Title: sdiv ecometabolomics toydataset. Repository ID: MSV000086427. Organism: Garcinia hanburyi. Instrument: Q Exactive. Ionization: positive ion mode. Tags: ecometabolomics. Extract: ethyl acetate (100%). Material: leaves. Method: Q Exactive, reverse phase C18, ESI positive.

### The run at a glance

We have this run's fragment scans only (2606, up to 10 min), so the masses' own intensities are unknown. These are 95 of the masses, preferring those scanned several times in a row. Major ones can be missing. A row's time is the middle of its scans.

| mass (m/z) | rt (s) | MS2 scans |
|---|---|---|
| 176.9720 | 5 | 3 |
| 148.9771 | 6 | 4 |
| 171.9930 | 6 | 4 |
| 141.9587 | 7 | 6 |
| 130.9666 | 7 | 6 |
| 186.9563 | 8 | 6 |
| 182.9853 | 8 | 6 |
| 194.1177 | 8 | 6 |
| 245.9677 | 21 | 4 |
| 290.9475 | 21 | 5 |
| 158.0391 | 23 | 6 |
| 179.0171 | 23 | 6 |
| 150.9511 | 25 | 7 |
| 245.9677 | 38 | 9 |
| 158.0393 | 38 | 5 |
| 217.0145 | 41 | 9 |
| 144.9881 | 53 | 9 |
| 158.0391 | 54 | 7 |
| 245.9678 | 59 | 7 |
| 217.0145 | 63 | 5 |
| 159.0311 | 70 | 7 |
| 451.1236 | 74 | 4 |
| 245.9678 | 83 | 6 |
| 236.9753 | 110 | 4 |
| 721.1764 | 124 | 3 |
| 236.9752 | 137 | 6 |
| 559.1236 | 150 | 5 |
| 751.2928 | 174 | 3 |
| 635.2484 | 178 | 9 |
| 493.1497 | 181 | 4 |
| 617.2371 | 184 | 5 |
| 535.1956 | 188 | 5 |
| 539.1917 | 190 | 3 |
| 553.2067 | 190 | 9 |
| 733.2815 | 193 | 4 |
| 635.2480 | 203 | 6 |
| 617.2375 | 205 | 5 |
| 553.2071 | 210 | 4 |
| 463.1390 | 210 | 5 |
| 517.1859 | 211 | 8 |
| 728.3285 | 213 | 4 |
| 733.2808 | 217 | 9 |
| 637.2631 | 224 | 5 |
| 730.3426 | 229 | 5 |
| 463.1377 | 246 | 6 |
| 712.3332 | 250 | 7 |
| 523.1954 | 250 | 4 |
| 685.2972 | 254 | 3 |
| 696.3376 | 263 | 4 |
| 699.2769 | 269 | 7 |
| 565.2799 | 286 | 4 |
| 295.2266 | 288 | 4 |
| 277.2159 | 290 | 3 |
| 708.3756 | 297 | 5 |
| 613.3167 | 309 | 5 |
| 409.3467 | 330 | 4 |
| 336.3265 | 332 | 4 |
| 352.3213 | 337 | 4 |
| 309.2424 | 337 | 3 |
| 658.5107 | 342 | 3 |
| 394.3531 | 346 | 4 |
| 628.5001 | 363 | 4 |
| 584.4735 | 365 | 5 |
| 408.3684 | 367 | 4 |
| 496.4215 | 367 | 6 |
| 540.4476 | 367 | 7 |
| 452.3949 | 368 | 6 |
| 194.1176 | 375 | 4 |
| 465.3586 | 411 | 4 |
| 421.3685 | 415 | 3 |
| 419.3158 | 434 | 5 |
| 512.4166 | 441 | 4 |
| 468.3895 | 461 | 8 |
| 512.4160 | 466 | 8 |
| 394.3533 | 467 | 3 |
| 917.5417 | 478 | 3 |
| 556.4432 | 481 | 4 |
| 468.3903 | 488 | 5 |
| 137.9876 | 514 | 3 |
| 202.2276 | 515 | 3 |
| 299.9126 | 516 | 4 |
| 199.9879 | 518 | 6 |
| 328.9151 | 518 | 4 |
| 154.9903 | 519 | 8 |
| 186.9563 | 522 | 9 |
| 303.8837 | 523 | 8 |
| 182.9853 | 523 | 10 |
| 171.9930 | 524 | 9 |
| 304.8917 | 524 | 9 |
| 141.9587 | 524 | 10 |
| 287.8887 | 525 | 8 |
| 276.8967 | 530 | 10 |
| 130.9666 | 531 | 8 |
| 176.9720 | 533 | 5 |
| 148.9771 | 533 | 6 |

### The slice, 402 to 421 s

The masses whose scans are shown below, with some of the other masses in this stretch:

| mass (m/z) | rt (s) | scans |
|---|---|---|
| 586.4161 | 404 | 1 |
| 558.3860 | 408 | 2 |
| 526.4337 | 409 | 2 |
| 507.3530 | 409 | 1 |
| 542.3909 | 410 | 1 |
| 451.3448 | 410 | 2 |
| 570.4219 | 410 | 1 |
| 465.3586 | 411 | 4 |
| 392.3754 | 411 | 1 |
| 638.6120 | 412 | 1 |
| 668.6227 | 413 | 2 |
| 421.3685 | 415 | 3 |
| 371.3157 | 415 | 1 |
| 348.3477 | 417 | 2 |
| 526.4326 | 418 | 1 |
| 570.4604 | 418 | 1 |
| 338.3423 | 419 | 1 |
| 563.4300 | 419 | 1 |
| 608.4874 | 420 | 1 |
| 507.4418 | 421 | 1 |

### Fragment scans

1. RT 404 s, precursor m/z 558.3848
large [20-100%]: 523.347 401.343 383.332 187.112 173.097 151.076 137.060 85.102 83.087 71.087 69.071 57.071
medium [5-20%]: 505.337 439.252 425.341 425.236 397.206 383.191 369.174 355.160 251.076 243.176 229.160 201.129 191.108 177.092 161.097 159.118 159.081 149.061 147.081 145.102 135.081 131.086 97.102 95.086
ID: Neutral losses: H2O + NH3 to 523.347. By mass alone: 159.118 C12H15+, 145.102 C11H13+, 135.081 C9H11O+, 131.086 C10H11+, 97.102 C7H13+, 95.086 C7H11+, 85.102 C6H13+, 83.087 C6H11+.

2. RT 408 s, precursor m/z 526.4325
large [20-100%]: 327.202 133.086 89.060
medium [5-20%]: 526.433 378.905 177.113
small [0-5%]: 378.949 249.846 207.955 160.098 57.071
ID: Ion C27H60NO8+, likely [M+NH4]+ of C27H56O8; structure open. (p = 0.97).
Peaks:
327.202 C14H31O8+
526.433 precursor
Chance of each structure for C27H56O8 [M+NH4]+:
CCCCCCCCCCCCCOCCOCCOCCOCCOCCOCCOCCO: 0.19
CCCCCCCCCCCC(C)OCCOCCOCCOCCOCCOCCOCCO (in silico): 0.10
something else: 0.71

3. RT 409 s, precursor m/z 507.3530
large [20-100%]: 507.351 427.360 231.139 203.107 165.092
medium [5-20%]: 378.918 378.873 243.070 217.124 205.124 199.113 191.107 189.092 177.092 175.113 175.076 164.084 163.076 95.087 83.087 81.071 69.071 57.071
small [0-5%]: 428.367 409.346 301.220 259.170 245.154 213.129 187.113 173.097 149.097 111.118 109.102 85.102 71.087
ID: By mass alone: 95.087 C7H11+, 83.087 C6H11+. Candidate ion formulas, none certain: C30H51O4S+, score 0.10.

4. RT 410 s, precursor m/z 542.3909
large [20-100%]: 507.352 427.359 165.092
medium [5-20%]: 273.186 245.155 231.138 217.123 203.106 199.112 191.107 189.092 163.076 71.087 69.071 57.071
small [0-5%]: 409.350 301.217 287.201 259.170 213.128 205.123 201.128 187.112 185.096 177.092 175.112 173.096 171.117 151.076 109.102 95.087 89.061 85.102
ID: Tentative composition C26H56NO10+. This spectrum alone may not be enough to confirm it. (p = 0.61).
Peaks:
57.071 C4H9+
69.071 C5H9+
71.087 C5H11+
85.102 C6H13+
89.061 C4H9O2+
109.102 C8H13+
163.076 C10H11O2+
165.092 C10H13O2+
173.096 C12H13O+
175.112 C12H15O+
189.092 C12H13O2+
191.107 C12H15O2+
199.112 C14H15O+
201.128 C14H17O+
203.106 C13H15O2+
205.123 C13H17O2+
217.123 C14H17O2+
231.138 C15H19O2+
245.155 C16H21O2+
273.186 C18H25O2+
287.201 C19H27O2+
507.352 C26H51O9+
Chance of each structure for C26H52O10 [M+NH4]+:
CC(=O)OCC(C)OCC(C)OCC(C)OCC(C)OCC(C)OCC(C)OCC(C)OCC(C)O (in silico): 0.08
CC(=O)OCCCOCCCOCCCOCCCOCCCOCCCOCCCOCCCO: 0.05
something else: 0.87

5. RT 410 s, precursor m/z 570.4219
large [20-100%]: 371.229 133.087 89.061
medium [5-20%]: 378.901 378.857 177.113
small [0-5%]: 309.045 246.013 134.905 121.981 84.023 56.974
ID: Tentative composition C28H60NO10+. This spectrum alone may not be enough to confirm it.

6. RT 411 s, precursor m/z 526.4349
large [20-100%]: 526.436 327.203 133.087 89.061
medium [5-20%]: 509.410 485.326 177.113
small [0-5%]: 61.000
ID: Ion C27H60NO8+, likely [M+NH4]+ of C27H56O8; structure open. (p = 0.97).
Peaks:
327.203 C14H31O8+
526.436 precursor
Chance of each structure for C27H56O8 [M+NH4]+:
CCCCCCCCCCCCCOCCOCCOCCOCCOCCOCCOCCO: 0.19
CCCCCCCCCCCC(C)OCCOCCOCCOCCOCCOCCOCCO (in silico): 0.10
something else: 0.71

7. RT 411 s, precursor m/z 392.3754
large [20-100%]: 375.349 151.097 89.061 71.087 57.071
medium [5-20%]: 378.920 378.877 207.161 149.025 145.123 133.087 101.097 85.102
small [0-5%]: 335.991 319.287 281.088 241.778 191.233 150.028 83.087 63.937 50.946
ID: Neutral losses: NH3 to 375.349. By mass alone: 145.123 C8H17O2+, 133.087 C6H13O3+, 89.061 C4H9O2+, 85.102 C6H13+.

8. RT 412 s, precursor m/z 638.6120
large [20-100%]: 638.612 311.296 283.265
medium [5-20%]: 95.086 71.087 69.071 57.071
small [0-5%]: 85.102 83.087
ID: Composition C40H80NO4+; not identified further. (p = 0.95).
Peaks:
69.071 C5H9+
71.087 C5H11+
83.087 C6H11+
85.102 C6H13+
95.086 C7H11+
283.265 C18H35O2+
311.296 C20H39O2+
638.612 precursor

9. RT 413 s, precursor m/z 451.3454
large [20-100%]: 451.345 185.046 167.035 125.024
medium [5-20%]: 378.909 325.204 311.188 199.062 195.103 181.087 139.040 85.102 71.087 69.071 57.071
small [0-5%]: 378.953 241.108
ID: Tentative composition C27H47O5+. (p = 0.56).
Peaks:
85.102 C6H13+
125.024 C6H5O3+
139.040 C7H7O3+
167.035 C8H7O4+
181.087 C10H13O3+
185.046 C8H9O5+
195.103 C11H15O3+
311.188 C17H27O5+
325.204 C18H29O5+
451.345 precursor

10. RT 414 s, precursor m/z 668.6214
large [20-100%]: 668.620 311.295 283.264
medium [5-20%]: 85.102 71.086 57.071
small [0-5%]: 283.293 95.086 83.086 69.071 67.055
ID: Tentative composition C41H82NO5+.
Peaks:
57.071 C4H9+
69.071 C5H9+
71.086 C5H11+
83.086 C6H11+
85.102 C6H13+
95.086 C7H11+
283.264 C18H35O2+
311.295 C20H39O2+
668.620 precursor

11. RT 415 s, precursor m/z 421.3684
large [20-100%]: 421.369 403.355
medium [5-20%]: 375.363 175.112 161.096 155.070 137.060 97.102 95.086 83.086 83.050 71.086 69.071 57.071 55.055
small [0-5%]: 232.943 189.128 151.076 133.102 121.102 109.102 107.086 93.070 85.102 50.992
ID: Composition C27H49O3+; not identified further. (p = 0.99).
Peaks:
55.055 C4H7+
57.071 C4H9+
69.071 C5H9+
71.086 C5H11+
83.050 C5H7O+
83.086 C6H11+
85.102 C6H13+
93.070 C7H9+
95.086 C7H11+
97.102 C7H13+
107.086 C8H11+
109.102 C8H13+
121.102 C9H13+
133.102 C10H13+
137.060 C8H9O2+
151.076 C9H11O2+
155.070 C8H11O3+
161.096 C11H13O+
175.112 C12H15O+
189.128 C13H17O+
375.363 C26H47O+
421.369 precursor

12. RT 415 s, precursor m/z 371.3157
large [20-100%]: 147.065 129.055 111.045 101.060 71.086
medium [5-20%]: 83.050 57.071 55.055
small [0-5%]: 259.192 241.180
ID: Di(2-ethylhexyl) adipate, C22H42O4, [M+H]+, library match (level 2). SMILES CCCCC(CC)COC(=O)CCCCC(=O)OCC(CC)CCCC.
Peaks:
55.055 C4H7+
57.071 C4H9+ (*CCCC)
71.086 C5H11+
83.050 C5H7O+
101.060 C5H9O2+
111.045 C6H7O2+
129.055 C6H9O3+
147.065 C6H11O4+
241.180 C14H25O3+ (*C(=O)CCCCC(=O)OCC(CC)CCCC)
259.192 C14H27O4+ (*OC(=O)CCCCC(=O)OCC(CC)CCCC)

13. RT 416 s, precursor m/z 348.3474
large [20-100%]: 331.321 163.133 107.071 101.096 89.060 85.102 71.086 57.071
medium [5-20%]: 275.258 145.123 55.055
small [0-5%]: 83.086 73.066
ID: Ion C20H46NO3+, likely [M+NH4]+ of C20H42O3; structure open. (p = 0.98).
Peaks:
55.055 C4H7+
57.071 C4H9+
71.086 C5H11+
73.066 C4H9O+
83.086 C6H11+
85.102 C6H13+
101.096 C6H13O+
107.071 C4H11O3+
145.123 C8H17O2+
163.133 C8H19O3+
275.258 C16H35O3+
331.321 C20H43O3+
Chance of each structure for C20H42O3 [M+NH4]+:
1-[2-(2-butoxyethoxy)ethoxy]dodecane, CCCCCCCCCCCCOCCOCCOCCCC: 0.44
something else: 0.56

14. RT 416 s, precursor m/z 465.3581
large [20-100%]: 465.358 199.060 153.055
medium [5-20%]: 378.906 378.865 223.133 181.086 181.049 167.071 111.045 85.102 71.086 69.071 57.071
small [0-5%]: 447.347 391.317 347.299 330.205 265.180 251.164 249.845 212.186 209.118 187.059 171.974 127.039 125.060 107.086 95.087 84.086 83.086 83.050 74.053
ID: Tentative composition C28H49O5+. (p = 0.74).
Peaks:
57.071 C4H9+
69.071 C5H9+
71.086 C5H11+
83.086 C6H11+
85.102 C6H13+
107.086 C8H11+
111.045 C6H7O2+
125.060 C7H9O2+
153.055 C8H9O3+
167.071 C9H11O3+
181.049 C9H9O4+
181.086 C10H13O3+
199.060 C9H11O5+
209.118 C12H17O3+
223.133 C13H19O3+
251.164 C15H23O3+
265.180 C16H25O3+
447.347 C28H47O4+
465.358 precursor

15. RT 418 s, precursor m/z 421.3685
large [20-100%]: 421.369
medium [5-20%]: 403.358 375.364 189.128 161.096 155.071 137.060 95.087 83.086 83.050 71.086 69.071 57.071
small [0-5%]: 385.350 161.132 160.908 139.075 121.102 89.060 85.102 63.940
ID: Tentative composition C27H49O3+. (p = 0.59).
Peaks:
57.071 C4H9+
69.071 C5H9+
71.086 C5H11+
83.050 C5H7O+
83.086 C6H11+
85.102 C6H13+
121.102 C9H13+
137.060 C8H9O2+
139.075 C8H11O2+
155.071 C8H11O3+
161.096 C11H13O+
161.132 C12H17+
189.128 C13H17O+
375.364 C26H47O+
403.358 C27H47O2+
421.369 precursor

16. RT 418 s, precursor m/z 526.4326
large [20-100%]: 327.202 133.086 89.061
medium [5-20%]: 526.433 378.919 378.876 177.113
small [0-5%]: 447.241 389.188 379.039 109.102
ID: Ion C27H60NO8+, likely [M+NH4]+ of C27H56O8; structure open. (p = 0.96). Class: Organooxygen compounds.
Peaks:
109.102 C8H13+
327.202 C14H31O8+
526.433 precursor
Chance of each structure for C27H56O8 [M+NH4]+:
CCCCCCCCCCCCCOCCOCCOCCOCCOCCOCCOCCO: 0.19
CCCCCCCCCCCC(C)OCCOCCOCCOCCOCCOCCOCCO (in silico): 0.10
something else: 0.71

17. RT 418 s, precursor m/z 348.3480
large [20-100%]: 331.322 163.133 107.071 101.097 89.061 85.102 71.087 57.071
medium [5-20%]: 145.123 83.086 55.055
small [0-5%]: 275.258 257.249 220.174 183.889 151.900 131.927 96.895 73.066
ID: Ion C20H46NO3+, likely [M+NH4]+ of C20H42O3; structure open. (p = 0.97).
Peaks:
55.055 C4H7+
57.071 C4H9+
71.087 C5H11+
83.086 C6H11+
85.102 C6H13+
101.097 C6H13O+
107.071 C4H11O3+
145.123 C8H17O2+
163.133 C8H19O3+
275.258 C16H35O3+
331.322 C20H43O3+
Chance of each structure for C20H42O3 [M+NH4]+:
1-[2-(2-butoxyethoxy)ethoxy]dodecane, CCCCCCCCCCCCOCCOCCOCCCC: 0.44
something else: 0.56

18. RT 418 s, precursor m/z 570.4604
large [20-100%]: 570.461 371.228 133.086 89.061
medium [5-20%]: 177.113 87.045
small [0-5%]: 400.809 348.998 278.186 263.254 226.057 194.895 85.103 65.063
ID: Ion C29H64NO9+, likely [M+NH4]+ of C29H60O9; structure open. (p = 0.94). Class: Organooxygen compounds.
Peaks:
87.045 C4H7O2+
89.061 C4H9O2+
133.086 C6H13O3+
177.113 C8H17O4+
371.228 C16H35O9+
570.461 precursor
Chance of each structure for C29H60O9 [M+NH4]+:
CCCCCCCCCCCC(C)OCCOCCOCCOCCOCCOCCOCCOCCO: 0.26
CCCCCCCCCCCCCOCCOCCOCCOCCOCCOCCOCCOCCO: 0.14
CCCCCCCCCCC(CC)OCCOCCOCCOCCOCCOCCOCCOCCO (in silico): 0.04
CCCCCCC(CCCCCC)OCCOCCOCCOCCOCCOCCOCCOCCO (in silico): 0.03
something else: 0.53

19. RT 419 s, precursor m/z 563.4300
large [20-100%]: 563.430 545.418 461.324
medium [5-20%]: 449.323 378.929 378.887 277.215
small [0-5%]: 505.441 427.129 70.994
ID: Candidate ion formulas, none certain: C32H60NaO6+, score 0.11.

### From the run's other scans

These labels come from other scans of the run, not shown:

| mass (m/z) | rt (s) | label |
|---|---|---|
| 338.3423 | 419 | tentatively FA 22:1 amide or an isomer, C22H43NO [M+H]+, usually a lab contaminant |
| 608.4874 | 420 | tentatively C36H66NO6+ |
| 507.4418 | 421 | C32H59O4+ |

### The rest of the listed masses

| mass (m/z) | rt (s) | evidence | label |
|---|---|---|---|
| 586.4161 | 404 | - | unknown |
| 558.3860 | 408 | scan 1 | unknown |
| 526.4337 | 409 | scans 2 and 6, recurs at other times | probably C27H56O8 [M+NH4]+ (perhaps background, or a peak's tail) |
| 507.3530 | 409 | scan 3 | unknown |
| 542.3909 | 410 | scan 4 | tentatively C26H56NO10+ |
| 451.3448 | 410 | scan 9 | tentatively C27H47O5+ |
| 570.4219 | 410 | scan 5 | tentatively C28H60NO10+ |
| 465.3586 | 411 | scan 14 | tentatively C28H49O5+ |
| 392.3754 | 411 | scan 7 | unknown |
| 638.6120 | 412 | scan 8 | C40H80NO4+ |
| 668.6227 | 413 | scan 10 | tentatively C41H82NO5+ |
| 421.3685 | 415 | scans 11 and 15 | C27H49O3+ |
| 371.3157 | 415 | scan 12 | putatively Di(2-ethylhexyl) adipate, C22H42O4 [M+H]+, usually a lab contaminant |
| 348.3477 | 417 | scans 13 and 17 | probably C20H42O3 [M+NH4]+ |
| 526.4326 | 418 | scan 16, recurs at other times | probably C27H56O8 [M+NH4]+ (perhaps background, or a peak's tail) |
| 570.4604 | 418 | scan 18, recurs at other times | probably C29H60O9 [M+NH4]+ (perhaps background, or a peak's tail) |
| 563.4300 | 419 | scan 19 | unknown |